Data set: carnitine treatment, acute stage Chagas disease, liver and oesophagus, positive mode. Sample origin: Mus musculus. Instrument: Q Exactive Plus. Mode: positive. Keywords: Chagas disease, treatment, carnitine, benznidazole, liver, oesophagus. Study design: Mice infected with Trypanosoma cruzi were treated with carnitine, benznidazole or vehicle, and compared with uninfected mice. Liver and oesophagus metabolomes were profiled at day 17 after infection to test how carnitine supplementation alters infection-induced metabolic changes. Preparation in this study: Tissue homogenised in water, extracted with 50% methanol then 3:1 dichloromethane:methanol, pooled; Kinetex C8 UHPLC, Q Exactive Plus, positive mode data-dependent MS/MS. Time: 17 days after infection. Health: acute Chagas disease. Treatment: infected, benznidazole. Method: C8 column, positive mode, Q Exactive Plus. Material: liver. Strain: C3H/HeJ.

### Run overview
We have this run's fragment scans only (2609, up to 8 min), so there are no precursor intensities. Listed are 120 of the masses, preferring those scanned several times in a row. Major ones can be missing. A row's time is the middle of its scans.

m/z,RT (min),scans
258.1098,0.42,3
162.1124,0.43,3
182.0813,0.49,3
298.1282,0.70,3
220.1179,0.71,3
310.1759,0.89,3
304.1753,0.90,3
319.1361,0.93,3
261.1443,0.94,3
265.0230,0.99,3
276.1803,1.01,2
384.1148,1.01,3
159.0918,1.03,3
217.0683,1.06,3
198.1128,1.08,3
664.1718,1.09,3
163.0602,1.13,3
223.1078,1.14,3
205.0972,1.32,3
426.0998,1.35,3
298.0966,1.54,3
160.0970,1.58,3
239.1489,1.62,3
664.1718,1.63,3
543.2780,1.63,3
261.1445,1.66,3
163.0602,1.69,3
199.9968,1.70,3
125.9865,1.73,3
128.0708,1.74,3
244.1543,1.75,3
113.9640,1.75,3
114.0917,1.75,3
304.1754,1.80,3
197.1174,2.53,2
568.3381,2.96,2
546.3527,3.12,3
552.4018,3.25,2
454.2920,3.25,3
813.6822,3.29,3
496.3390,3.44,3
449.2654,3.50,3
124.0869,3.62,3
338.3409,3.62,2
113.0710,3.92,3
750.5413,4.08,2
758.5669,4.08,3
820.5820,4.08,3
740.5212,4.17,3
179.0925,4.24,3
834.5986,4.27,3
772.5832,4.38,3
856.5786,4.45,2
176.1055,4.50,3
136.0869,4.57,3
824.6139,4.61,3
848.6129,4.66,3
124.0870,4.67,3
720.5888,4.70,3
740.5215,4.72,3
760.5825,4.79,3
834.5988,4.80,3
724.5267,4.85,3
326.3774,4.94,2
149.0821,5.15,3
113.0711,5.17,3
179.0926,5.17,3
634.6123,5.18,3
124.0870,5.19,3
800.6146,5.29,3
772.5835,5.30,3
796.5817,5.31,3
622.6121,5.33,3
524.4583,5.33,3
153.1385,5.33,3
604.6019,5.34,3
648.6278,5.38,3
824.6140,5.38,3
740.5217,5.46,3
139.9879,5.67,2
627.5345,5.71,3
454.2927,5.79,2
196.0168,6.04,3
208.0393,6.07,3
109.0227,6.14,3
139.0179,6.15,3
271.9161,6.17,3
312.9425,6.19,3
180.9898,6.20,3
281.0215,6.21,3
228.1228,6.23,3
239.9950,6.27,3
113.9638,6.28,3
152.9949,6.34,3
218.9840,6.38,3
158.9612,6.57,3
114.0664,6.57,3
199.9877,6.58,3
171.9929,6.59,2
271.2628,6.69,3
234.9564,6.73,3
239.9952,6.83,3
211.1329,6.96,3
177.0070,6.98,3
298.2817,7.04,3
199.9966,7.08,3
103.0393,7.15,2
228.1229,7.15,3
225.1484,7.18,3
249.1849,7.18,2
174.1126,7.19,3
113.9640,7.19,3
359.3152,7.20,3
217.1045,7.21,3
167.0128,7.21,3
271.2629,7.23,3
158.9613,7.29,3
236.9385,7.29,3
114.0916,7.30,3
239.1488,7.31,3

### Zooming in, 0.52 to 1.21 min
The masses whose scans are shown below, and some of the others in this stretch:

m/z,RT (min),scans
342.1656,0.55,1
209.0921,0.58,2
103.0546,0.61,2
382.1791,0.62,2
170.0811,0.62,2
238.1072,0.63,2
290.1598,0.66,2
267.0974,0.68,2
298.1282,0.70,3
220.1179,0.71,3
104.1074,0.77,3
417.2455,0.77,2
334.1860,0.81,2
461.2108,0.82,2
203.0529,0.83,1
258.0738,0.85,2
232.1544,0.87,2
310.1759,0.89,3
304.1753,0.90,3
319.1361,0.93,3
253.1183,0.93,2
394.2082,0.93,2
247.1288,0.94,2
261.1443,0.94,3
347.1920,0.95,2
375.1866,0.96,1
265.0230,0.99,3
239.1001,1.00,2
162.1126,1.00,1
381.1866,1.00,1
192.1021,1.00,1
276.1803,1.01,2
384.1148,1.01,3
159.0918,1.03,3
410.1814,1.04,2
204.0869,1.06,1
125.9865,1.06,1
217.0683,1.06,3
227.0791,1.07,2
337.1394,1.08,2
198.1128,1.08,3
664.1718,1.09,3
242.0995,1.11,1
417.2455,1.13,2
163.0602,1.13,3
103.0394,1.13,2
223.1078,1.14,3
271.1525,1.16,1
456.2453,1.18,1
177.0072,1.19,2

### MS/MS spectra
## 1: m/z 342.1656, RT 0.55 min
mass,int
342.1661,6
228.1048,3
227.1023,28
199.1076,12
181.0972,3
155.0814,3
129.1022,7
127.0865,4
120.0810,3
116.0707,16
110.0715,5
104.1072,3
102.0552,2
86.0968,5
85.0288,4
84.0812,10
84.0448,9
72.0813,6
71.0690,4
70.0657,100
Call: [M+H]+ of C15H23N3O6; probably Pro-Glu-Pro, O=C(O)CCC(NC(=O)C1CCCN1)C(=O)N1CCCC1C(=O)O or a near isomer. Class: Polypeptides.
Assigned peaks: m/z 70.0657 C4H8N+; m/z 72.0813 C4H10N+; m/z 84.0448 C4H6NO+; m/z 84.0812 C5H10N+; m/z 86.0968 C5H12N+; m/z 110.0715 C5H8N3+; m/z 116.0707 C5H10NO2+; m/z 127.0865 C6H11N2O+; m/z 129.1022 C6H13N2O+; m/z 199.1076 C9H15N2O3+ (loss of C6H9NO3); m/z 227.1023 C10H15N2O4+ (loss of C5H9NO2); m/z 342.1661 C15H24N3O6+ precursor

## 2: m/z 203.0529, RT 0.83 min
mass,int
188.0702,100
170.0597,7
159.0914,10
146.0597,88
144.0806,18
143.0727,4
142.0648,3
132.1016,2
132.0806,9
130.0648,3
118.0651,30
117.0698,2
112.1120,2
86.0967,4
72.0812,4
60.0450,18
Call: Likely calcium adduct ion: CaC6H15N2OS+.

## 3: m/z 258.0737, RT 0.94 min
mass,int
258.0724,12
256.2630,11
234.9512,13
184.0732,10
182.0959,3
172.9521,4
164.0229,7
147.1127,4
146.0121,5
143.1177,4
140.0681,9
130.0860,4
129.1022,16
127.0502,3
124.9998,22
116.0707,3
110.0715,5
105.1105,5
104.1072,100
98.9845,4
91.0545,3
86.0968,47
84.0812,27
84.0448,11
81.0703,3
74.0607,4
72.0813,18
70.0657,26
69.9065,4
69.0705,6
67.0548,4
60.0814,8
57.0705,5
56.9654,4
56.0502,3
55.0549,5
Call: Composition C12H13NNaO4+; not identified further. This ion alone may not settle the call.

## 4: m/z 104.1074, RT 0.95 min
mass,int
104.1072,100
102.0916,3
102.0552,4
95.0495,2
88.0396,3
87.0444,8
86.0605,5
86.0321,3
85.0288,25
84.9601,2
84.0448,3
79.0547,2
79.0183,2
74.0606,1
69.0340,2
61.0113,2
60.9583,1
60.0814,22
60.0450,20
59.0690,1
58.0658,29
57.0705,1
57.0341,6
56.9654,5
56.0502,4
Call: Ion formula probably C5H14NO+.
Assigned peaks: m/z 56.0502 C3H6N+; m/z 57.0341 C3H5O+; m/z 58.0658 C3H8N+ (loss of C2H6O); m/z 60.0450 C2H6NO+ (loss of C3H8); m/z 60.0814 C3H10N+ (loss of C2H4O); m/z 104.1072 C5H14NO+ precursor

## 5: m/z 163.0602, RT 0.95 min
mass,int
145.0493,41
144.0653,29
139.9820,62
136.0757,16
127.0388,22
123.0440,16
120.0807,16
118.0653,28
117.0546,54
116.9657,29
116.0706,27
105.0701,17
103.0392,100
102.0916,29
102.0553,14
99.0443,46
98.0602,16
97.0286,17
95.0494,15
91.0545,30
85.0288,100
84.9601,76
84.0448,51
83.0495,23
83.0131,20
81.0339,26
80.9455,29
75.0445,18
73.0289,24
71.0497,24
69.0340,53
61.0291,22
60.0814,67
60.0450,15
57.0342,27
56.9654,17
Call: Losses from the precursor: H2O to 145.0493, CH2O2 to 117.0546, C2H4O2 to 103.0392, CH2O2 + H2O to 99.0443. Low-mass fragments fit 117.0546 C5H9O3+, 103.0392 C4H7O3+, 102.0553 C4H8NO2+, 99.0443 C5H7O2+, 98.0602 C5H8NO+, 97.0286 C5H5O2+, 95.0494 C6H7O+, 85.0288 C4H5O2+, 84.0448 C4H6NO+, 83.0495 C5H7O+, 75.0445 C3H7O2+, 73.0289 C3H5O2+, 71.0497 C4H7O+, 69.0340 C4H5O+, 61.0291 C2H5O2+, 60.0450 C2H6NO+, 57.0342 C3H5O+. Commonly read as 85.0288 (the acylcarnitine marker), 84.0448 (glutamate or glutamine fragment), though other structures fit.

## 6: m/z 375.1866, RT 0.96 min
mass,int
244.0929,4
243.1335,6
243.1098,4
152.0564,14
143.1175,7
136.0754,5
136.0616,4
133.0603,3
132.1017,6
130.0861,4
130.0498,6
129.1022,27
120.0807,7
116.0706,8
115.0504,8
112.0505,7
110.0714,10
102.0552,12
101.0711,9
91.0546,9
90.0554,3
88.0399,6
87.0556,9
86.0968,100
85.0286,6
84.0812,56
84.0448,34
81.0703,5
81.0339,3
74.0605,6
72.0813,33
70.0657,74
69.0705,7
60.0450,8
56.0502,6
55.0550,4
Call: C15H27N4O7+; most likely C15H26N4O7 as [M+H]+. No structure assigned.
Assigned peaks: m/z 55.0550 C4H7+; m/z 56.0502 C3H6N+; m/z 60.0450 C2H6NO+; m/z 69.0705 C5H9+; m/z 70.0657 C4H8N+; m/z 72.0813 C4H10N+; m/z 74.0605 C3H8NO+; m/z 81.0703 C6H9+; m/z 84.0448 C4H6NO+; m/z 84.0812 C5H10N+; m/z 85.0286 C4H5O2+; m/z 86.0968 C5H12N+; m/z 87.0556 C3H7N2O+; m/z 88.0399 C3H6NO2+; m/z 91.0546 C7H7+; m/z 101.0711 C4H9N2O+; m/z 102.0552 C4H8NO2+; m/z 110.0714 C5H8N3+; m/z 112.0505 C4H6N3O+; m/z 115.0504 C4H7N2O2+; m/z 116.0706 C5H10NO2+; m/z 120.0807 C8H10N+; m/z 129.1022 C6H13N2O+; m/z 130.0498 C5H8NO3+; m/z 132.1017 C6H14NO2+; m/z 136.0616 C4H10NO4+; m/z 136.0754 C8H10NO+; m/z 143.1175 C7H15N2O+; m/z 152.0564 C4H10NO5+; m/z 243.1335 C11H19N2O4+ (loss of C4H8N2O3); m/z 244.0929 C9H14N3O5+ (loss of C6H13NO2)
Candidates for C15H26N4O7 [M+H]+, with the chance of each: Gln-Asp-Ile, CCC(C)C(NC(=O)C(CC(=O)O)NC(=O)C(N)CCC(N)=O)C(=O)O: 0.07; Asn-Glu-Ile, CCC(C)C(NC(=O)C(CCC(=O)O)NC(=O)C(N)CC(N)=O)C(=O)O: 0.03; none of these: 0.90

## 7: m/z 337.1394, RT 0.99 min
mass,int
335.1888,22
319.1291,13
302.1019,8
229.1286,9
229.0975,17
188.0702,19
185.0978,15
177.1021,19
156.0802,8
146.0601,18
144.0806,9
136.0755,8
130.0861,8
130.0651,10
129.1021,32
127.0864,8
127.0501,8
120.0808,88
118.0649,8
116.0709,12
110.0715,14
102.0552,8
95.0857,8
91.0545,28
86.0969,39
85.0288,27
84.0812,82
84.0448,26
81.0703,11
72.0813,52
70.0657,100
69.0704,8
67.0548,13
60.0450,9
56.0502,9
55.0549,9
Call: Ion formula probably C16H21N2O6+.
Assigned peaks: m/z 55.0549 C4H7+; m/z 56.0502 C3H6N+; m/z 60.0450 C2H6NO+; m/z 67.0548 C5H7+; m/z 69.0704 C5H9+; m/z 70.0657 C4H8N+; m/z 72.0813 C4H10N+; m/z 81.0703 C6H9+; m/z 84.0448 C4H6NO+; m/z 84.0812 C5H10N+; m/z 85.0288 C4H5O2+; m/z 86.0969 C5H12N+; m/z 91.0545 C7H7+; m/z 95.0857 C7H11+; m/z 102.0552 C4H8NO2+; m/z 116.0709 C5H10NO2+; m/z 118.0649 C8H8N+; m/z 120.0808 C8H10N+; m/z 127.0501 C5H7N2O2+; m/z 127.0864 C6H11N2O+; m/z 129.1021 C6H13N2O+; m/z 130.0651 C9H8N+; m/z 130.0861 C6H12NO2+; m/z 136.0755 C8H10NO+; m/z 144.0806 C10H10N+ (loss of C6H11NO6); m/z 146.0601 C9H8NO+ (loss of C7H13NO5); m/z 156.0802 C11H10N+ (loss of C5H11NO6); m/z 177.1021 C10H13N2O+ (loss of C6H8O5); m/z 188.0702 C11H10NO2+ (loss of C5H11NO4); m/z 229.0975 C13H13N2O2+ (loss of C3H8O4); m/z 302.1019 C16H16NO5+ (loss of H2O + NH3); m/z 319.1291 C16H19N2O5+ (loss of H2O)

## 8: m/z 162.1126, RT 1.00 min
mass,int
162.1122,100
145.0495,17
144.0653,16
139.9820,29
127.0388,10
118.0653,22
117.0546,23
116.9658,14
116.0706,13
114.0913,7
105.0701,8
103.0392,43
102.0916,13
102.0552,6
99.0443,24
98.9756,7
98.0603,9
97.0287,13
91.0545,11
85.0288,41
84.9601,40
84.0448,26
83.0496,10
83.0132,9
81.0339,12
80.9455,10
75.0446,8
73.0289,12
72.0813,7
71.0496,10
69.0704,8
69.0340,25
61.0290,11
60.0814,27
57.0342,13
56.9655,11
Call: Losses from the precursor: C2H7N to 117.0546, C2H6O to 116.0706, C3H9N to 103.0392, C2H4O2 to 102.0916. Low-mass fragments fit 117.0546 C5H9O3+, 116.0706 C5H10NO2+, 103.0392 C4H7O3+, 102.0916 C5H12NO+, 102.0552 C4H8NO2+, 75.0446 C3H7O2+, 73.0289 C3H5O2+, 72.0813 C4H10N+, 71.0496 C4H7O+, 69.0704 C5H9+, 61.0290 C2H5O2+, 60.0814 C3H10N+, 57.0342 C3H5O+.

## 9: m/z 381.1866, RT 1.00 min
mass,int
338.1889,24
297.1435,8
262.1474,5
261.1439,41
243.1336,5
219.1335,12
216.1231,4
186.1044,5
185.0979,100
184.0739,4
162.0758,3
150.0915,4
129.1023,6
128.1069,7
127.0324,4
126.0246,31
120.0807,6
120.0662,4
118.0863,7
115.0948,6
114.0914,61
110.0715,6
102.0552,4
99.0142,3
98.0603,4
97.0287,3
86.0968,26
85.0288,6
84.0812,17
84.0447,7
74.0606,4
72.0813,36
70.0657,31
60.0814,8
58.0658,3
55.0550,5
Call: Losses from the precursor: C6H10O5 to 219.1335. Low-mass fragments fit 120.0807 C8H10N+, 118.0863 C5H12NO2+, 110.0715 C5H8N3+, 86.0968 C5H12N+, 85.0288 C4H5O2+, 84.0812 C5H10N+, 84.0447 C4H6NO+, 72.0813 C4H10N+, 70.0657 C4H8N+, 60.0814 C3H10N+. Commonly read as 84.0812 (lysine or pipecolate immonium), 70.0657 (proline immonium), though other structures fit.

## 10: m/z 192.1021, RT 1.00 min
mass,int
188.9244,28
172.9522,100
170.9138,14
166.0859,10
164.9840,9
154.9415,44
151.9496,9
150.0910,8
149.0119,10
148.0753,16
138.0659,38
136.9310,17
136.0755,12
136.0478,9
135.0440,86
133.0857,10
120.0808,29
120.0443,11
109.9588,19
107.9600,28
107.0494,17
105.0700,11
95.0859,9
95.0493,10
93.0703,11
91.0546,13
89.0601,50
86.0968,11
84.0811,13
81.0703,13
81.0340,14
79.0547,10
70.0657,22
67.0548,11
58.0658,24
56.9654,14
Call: Ion formula probably C11H14NO2+.
Assigned peaks: m/z 58.0658 C3H8N+ (loss of C8H6O2); m/z 67.0548 C5H7+ (loss of C6H7NO2); m/z 70.0657 C4H8N+ (loss of C7H6O2); m/z 79.0547 C6H7+ (loss of C5H7NO2); m/z 81.0340 C5H5O+ (loss of C6H9NO); m/z 81.0703 C6H9+ (loss of C5H5NO2); m/z 84.0811 C5H10N+ (loss of C6H4O2); m/z 91.0546 C7H7+ (loss of C4H7NO2); m/z 93.0703 C7H9+ (loss of C4H5NO2); m/z 95.0493 C6H7O+ (loss of C5H7NO); m/z 95.0859 C7H11+ (loss of C4H3NO2); m/z 105.0700 C8H9+ (loss of C3H5NO2); m/z 107.0494 C7H7O+ (loss of C4H7NO); m/z 120.0443 C7H6NO+ (loss of C4H8O); m/z 120.0808 C8H10N+ (loss of C3H4O2); m/z 135.0440 C8H7O2+ (loss of C3H7N); m/z 136.0755 C8H10NO+ (loss of C3H4O); m/z 148.0753 C9H10NO+ (loss of C2H4O); m/z 150.0910 C9H12NO+ (loss of C2H2O); m/z 166.0859 C9H12NO2+ (loss of C2H2)

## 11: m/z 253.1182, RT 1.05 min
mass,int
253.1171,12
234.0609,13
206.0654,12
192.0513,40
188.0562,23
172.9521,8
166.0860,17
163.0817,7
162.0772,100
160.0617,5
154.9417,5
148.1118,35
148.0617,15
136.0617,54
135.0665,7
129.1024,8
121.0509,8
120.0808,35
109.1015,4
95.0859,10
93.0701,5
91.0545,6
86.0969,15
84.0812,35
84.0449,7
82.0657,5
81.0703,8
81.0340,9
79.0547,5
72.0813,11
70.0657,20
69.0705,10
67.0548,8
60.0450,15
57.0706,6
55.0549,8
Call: [M+H]+ of C12H16N2O4; a weak lead is Ser-phe, NC(CO)C(=O)NC(Cc1ccccc1)C(=O)O or something close to it. Class: Carboxylic acids and derivatives.
Assigned peaks: m/z 55.0549 C4H7+ (loss of C8H10N2O4); m/z 57.0706 C4H9+ (loss of C8H8N2O4); m/z 60.0450 C2H6NO+ (loss of C10H11NO3); m/z 67.0548 C5H7+ (loss of C7H10N2O4); m/z 69.0705 C5H9+ (loss of C7H8N2O4); m/z 70.0657 C4H8N+ (loss of C8H9NO4); m/z 72.0813 C4H10N+ (loss of C8H7NO4); m/z 79.0547 C6H7+ (loss of C6H10N2O4); m/z 81.0340 C5H5O+ (loss of C7H12N2O3); m/z 81.0703 C6H9+ (loss of C6H8N2O4); m/z 82.0657 C5H8N+ (loss of C7H9NO4); m/z 84.0449 C4H6NO+ (loss of C8H11NO3); m/z 84.0812 C5H10N+ (loss of C7H7NO4); m/z 86.0969 C5H12N+ (loss of C7H5NO4); m/z 91.0545 C7H7+ (loss of C5H10N2O4); m/z 93.0701 C7H9+ (loss of C5H8N2O4); m/z 95.0859 C7H11+ (loss of C5H6N2O4); m/z 109.1015 C8H13+ (loss of C4H4N2O4); m/z 120.0808 C8H10N+ (loss of C4H7NO4); m/z 129.1024 C6H13N2O+ (loss of C6H4O3); m/z 136.0617 C4H10NO4+ (loss of C8H7N); m/z 148.0617 C5H10NO4+ (loss of C7H7N); m/z 148.1118 C10H14N+ (loss of C2H3NO4); m/z 160.0617 C6H10NO4+ (loss of C6H7N); m/z 162.0772 C6H12NO4+ (loss of C6H5N); m/z 166.0860 C9H12NO2+ (loss of C3H5NO2); m/z 253.1171 C12H17N2O4+ precursor

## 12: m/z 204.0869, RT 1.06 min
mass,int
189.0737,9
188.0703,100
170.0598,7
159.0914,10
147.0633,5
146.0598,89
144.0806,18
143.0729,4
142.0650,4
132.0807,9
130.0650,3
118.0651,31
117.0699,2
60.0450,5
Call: No confident match or formula.

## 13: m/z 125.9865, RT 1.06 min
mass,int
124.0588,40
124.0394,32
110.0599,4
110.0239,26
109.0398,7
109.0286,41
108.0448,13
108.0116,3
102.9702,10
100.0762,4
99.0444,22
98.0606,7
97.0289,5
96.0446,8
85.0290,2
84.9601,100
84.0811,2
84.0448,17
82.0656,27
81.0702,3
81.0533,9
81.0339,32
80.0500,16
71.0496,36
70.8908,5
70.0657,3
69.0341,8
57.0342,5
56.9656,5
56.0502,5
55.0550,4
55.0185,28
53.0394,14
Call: No confident match or formula.

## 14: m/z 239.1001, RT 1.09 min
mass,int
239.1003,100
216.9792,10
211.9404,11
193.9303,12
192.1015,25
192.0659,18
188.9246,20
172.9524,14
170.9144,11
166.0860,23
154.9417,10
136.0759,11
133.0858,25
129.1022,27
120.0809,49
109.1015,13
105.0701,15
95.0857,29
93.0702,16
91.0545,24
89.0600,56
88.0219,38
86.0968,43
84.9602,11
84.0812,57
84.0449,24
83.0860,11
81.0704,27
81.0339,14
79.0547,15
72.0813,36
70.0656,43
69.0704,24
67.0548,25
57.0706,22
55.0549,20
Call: Low-mass fragments fit 89.0600 C4H9O2+, 86.0968 C5H12N+, 84.0812 C5H10N+, 84.0449 C4H6NO+, 83.0860 C6H11+, 81.0704 C6H9+, 81.0339 C5H5O+, 79.0547 C6H7+, 72.0813 C4H10N+, 70.0656 C4H8N+, 69.0704 C5H9+, 67.0548 C5H7+, 57.0706 C4H9+, 55.0549 C4H7+. Commonly read as 89.0600 (polyethylene glycol unit), 86.0968 (leucine or isoleucine immonium), 84.0812 (lysine or pipecolate immonium), though other structures fit.

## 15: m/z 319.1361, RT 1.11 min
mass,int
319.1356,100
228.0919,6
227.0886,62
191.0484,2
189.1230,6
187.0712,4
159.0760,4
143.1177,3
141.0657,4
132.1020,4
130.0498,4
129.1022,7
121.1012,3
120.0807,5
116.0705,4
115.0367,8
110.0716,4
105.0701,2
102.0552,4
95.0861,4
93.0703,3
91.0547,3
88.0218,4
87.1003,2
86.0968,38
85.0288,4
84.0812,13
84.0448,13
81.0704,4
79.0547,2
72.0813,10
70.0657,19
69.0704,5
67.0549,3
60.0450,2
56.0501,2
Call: Low-mass fragments fit 159.0760 C6H11N2O3+, 141.0657 C6H9N2O2+, 130.0498 C5H8NO3+, 120.0807 C8H10N+, 116.0705 C5H10NO2+, 102.0552 C4H8NO2+, 95.0861 C7H11+, 93.0703 C7H9+, 91.0547 C7H7+, 86.0968 C5H12N+, 85.0288 C4H5O2+, 84.0812 C5H10N+, 84.0448 C4H6NO+, 81.0704 C6H9+, 72.0813 C4H10N+, 70.0657 C4H8N+, 69.0704 C5H9+, 67.0549 C5H7+. Commonly read as 86.0968 (leucine or isoleucine immonium), 84.0812 (lysine or pipecolate immonium), 84.0448 (glutamate or glutamine fragment), though other structures fit.

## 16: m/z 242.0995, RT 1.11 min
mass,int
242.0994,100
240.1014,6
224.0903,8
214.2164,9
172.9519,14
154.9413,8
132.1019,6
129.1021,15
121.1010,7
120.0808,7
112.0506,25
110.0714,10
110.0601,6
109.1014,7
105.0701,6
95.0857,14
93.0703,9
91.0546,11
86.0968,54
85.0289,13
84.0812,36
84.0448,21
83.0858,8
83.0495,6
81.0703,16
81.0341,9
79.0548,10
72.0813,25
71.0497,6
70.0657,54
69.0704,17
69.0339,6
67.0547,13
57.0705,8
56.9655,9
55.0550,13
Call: C9H17NNaO5+; most likely C9H17NO5 as [M+Na]+. No structure assigned.
Assigned peaks: m/z 55.0550 C4H7+ (loss of C5H10NNaO5); m/z 57.0705 C4H9+ (loss of C5H8NNaO5); m/z 67.0547 C5H7+ (loss of C4H10NNaO5); m/z 69.0339 C4H5O+ (loss of C5H12NNaO4); m/z 69.0704 C5H9+ (loss of C4H8NNaO5); m/z 70.0657 C4H8N+ (loss of C5H9NaO5); m/z 71.0497 C4H7O+ (loss of C5H10NNaO4); m/z 72.0813 C4H10N+ (loss of C5H7NaO5); m/z 79.0548 C6H7+; m/z 81.0341 C5H5O+; m/z 81.0703 C6H9+ (loss of C3H8NNaO5); m/z 83.0495 C5H7O+ (loss of C4H10NNaO4); m/z 83.0858 C6H11+ (loss of C3H6NNaO5); m/z 84.0448 C4H6NO+ (loss of C5H11NaO4); m/z 84.0812 C5H10N+ (loss of C4H7NaO5); m/z 85.0289 C4H5O2+ (loss of C5H12NNaO3); m/z 86.0968 C5H12N+ (loss of C4H5NaO5); m/z 91.0546 C7H7+; m/z 93.0703 C7H9+; m/z 95.0857 C7H11+ (loss of C2H6NNaO5); m/z 105.0701 C8H9+; m/z 109.1014 C8H13+ (loss of CH4NNaO5); m/z 110.0601 C6H8NO+; m/z 120.0808 C8H10N+; m/z 121.1010 C9H13+; m/z 132.1019 C6H14NO2+ (loss of C3H3NaO3); m/z 224.0903 C9H15NNaO4+ (loss of H2O); m/z 242.0994 C9H17NNaO5+ precursor
Candidates for C9H17NO5 [M+Na]+, with the chance of each: pantothenic acid, CC(C)(CO)C(O)C(=O)NCCC(=O)O: 0.18; none of these: 0.82

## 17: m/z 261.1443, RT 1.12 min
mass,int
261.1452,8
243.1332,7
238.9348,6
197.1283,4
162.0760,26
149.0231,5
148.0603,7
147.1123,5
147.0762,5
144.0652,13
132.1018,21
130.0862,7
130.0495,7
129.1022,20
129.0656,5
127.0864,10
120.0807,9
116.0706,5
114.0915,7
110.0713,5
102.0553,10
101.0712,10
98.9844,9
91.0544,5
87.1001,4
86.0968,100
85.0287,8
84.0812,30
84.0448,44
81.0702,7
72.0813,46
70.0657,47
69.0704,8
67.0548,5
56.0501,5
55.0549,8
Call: [M+H]+ of C11H20N2O5; a weak lead is gamma-Glutamylleucine, CC(C)CC(NC(=O)CCC(N)C(=O)O)C(=O)O or something close to it.
Assigned peaks: m/z 55.0549 C4H7+; m/z 56.0501 C3H6N+; m/z 67.0548 C5H7+ (loss of C6H14N2O5); m/z 69.0704 C5H9+ (loss of C6H12N2O5); m/z 70.0657 C4H8N+ (loss of C7H13NO5); m/z 72.0813 C4H10N+ (loss of C7H11NO5); m/z 81.0702 C6H9+ (loss of C5H12N2O5); m/z 84.0448 C4H6NO+ (loss of C7H15NO4); m/z 84.0812 C5H10N+ (loss of C6H11NO5); m/z 85.0287 C4H5O2+ (loss of C7H16N2O3); m/z 86.0968 C5H12N+ (loss of C6H9NO5); m/z 91.0544 C7H7+; m/z 101.0712 C4H9N2O+ (loss of C7H12O4); m/z 102.0553 C4H8NO2+ (loss of C7H13NO3); m/z 114.0915 C6H12NO+ (loss of C5H9NO4); m/z 116.0706 C5H10NO2+ (loss of C6H11NO3); m/z 120.0807 C8H10N+; m/z 127.0864 C6H11N2O+ (loss of C5H10O4); m/z 129.0656 C5H9N2O2+ (loss of C6H12O3); m/z 129.1022 C6H13N2O+ (loss of C5H8O4); m/z 130.0495 C5H8NO3+ (loss of C6H13NO2); m/z 130.0862 C6H12NO2+ (loss of C5H9NO3); m/z 132.1018 C6H14NO2+ (loss of C5H7NO3); m/z 144.0652 C6H10NO3+ (loss of C5H11NO2); m/z 147.0762 C5H11N2O3+ (loss of C6H10O2); m/z 147.1123 C6H15N2O2+ (loss of C5H6O3); m/z 148.0603 C5H10NO4+ (loss of C6H11NO); m/z 162.0760 C6H12NO4+ (loss of C5H9NO); m/z 197.1283 C10H17N2O2+ (loss of CH2O2 + H2O); m/z 243.1332 C11H19N2O4+ (loss of H2O); m/z 261.1452 C11H21N2O5+ precursor
Candidates for C11H20N2O5 [M+H]+, with the chance of each: gamma-Glutamylleucine, CC(C)CC(NC(=O)CCC(N)C(=O)O)C(=O)O: 0.21; gamma-Glu-Ile, CCC(C)C(NC(=O)CCC(N)C(=O)O)C(=O)O: 0.17; 2-[[(4S)-4-amino-4-carboxybutanoyl]amino]hexanoic acid, CCCCC(NC(=O)CCC(N)C(=O)O)C(=O)O: 0.03; none of these: 0.59

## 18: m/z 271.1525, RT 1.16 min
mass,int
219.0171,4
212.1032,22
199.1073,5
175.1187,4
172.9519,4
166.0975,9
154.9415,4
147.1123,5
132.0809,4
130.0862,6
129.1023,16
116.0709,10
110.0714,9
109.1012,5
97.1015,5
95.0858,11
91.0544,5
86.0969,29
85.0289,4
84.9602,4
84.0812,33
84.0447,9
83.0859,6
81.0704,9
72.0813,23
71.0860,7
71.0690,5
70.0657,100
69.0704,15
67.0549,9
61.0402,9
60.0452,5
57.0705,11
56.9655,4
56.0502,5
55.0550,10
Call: Ranked ion formulas (unconfirmed): C8H24N4O4P+, score 0.16. Low-mass fragments fit 166.0975 C8H12N3O+, 147.1123 C6H15N2O2+, 110.0714 C5H8N3+, 95.0858 C7H11+, 86.0969 C5H12N+, 84.0812 C5H10N+, 84.0447 C4H6NO+, 83.0859 C6H11+, 81.0704 C6H9+, 72.0813 C4H10N+, 71.0860 C5H11+, 70.0657 C4H8N+, 69.0704 C5H9+, 67.0549 C5H7+, 57.0705 C4H9+, 55.0550 C4H7+. Commonly read as 86.0969 (leucine or isoleucine immonium), 84.0812 (lysine or pipecolate immonium), 70.0657 (proline immonium), though other structures fit.

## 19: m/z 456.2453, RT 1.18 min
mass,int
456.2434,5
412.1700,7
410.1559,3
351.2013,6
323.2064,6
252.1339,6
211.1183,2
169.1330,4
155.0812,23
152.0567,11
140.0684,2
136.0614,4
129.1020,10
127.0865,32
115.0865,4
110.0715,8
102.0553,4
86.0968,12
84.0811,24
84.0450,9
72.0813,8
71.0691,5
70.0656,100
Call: C20H34N5O7+; most likely C20H33N5O7 as [M+H]+. No structure assigned. Class: Polypeptides.
Assigned peaks: m/z 70.0656 C4H8N+; m/z 72.0813 C4H10N+; m/z 84.0450 C4H6NO+; m/z 84.0811 C5H10N+; m/z 86.0968 C5H12N+; m/z 102.0553 C4H8NO2+; m/z 110.0715 C5H8N3+; m/z 127.0865 C6H11N2O+; m/z 129.1020 C6H13N2O+; m/z 152.0567 C5H6N5O+; m/z 155.0812 C7H11N2O2+; m/z 169.1330 C9H17N2O+; m/z 252.1339 C12H18N3O3+; m/z 323.2064 C15H31O7+ (loss of C5H3N5); m/z 456.2434 C20H34N5O7+ precursor
Candidates for C20H33N5O7 [M+H]+, with the chance of each: CC(C)C(NC(=O)C1CCCN1C(=O)C1CCCN1C(=O)CN)C(=O)NC(CO)C(=O)O (in silico): 0.22; none of these: 0.78

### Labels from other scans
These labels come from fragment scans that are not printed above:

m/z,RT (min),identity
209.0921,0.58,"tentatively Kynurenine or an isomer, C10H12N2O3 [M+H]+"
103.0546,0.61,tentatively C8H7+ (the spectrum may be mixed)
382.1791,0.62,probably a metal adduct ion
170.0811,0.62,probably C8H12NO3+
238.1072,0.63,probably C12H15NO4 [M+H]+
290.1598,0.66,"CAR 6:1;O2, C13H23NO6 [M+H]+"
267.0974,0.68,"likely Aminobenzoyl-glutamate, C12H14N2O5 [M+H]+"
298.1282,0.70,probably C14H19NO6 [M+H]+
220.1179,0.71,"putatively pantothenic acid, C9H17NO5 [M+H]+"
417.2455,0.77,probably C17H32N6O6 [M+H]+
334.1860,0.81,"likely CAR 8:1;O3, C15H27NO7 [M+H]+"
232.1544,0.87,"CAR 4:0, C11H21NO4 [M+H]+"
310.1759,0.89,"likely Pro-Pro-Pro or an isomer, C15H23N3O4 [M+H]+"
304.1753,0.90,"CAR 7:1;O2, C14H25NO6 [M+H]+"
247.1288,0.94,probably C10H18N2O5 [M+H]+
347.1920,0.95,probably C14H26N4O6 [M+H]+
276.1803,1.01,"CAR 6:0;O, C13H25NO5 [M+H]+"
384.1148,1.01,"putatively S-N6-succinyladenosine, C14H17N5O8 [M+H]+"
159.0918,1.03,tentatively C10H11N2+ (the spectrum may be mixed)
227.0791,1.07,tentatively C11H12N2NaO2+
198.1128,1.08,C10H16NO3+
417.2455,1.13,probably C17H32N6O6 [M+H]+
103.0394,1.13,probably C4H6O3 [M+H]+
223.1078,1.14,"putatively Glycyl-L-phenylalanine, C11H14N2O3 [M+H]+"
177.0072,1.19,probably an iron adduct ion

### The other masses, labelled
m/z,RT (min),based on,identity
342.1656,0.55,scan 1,"likely Pro-Glu-Pro or an isomer, C15H23N3O6 [M+H]+"
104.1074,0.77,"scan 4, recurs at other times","tentatively C5H14NO+ (perhaps background, or a peak's tail)"
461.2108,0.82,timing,probably [M+2Na-H]+ of the molecule that gives 417.2455 (C17H32N6O6)
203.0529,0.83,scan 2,probably a calcium adduct ion
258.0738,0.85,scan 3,probably C12H13NNaO4+
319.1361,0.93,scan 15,unknown
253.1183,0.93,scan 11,"tentatively Ser-phe or an isomer, C12H16N2O4 [M+H]+"
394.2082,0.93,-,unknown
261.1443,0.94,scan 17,"tentatively gamma-Glutamylleucine or an isomer, C11H20N2O5 [M+H]+"
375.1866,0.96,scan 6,probably C15H26N4O7 [M+H]+
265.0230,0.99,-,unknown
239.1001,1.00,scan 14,unknown
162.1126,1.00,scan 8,unknown
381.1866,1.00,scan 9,unknown
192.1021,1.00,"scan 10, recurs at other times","tentatively C11H14NO2+ (perhaps background, or a peak's tail)"
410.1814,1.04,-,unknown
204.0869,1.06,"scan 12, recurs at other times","unknown (perhaps background, or a peak's tail)"
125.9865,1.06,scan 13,unknown
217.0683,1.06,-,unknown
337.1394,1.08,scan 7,tentatively C16H21N2O6+
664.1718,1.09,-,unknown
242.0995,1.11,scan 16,probably C9H17NO5 [M+Na]+
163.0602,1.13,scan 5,unknown
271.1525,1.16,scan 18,unknown
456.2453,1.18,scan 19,probably C20H33N5O7 [M+H]+

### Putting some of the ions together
- At 0.77 min, 2 masses probably come from one molecule, C17H32N6O6: 417.2455 [M+H]+ and 461.2108 [M+2Na-H]+.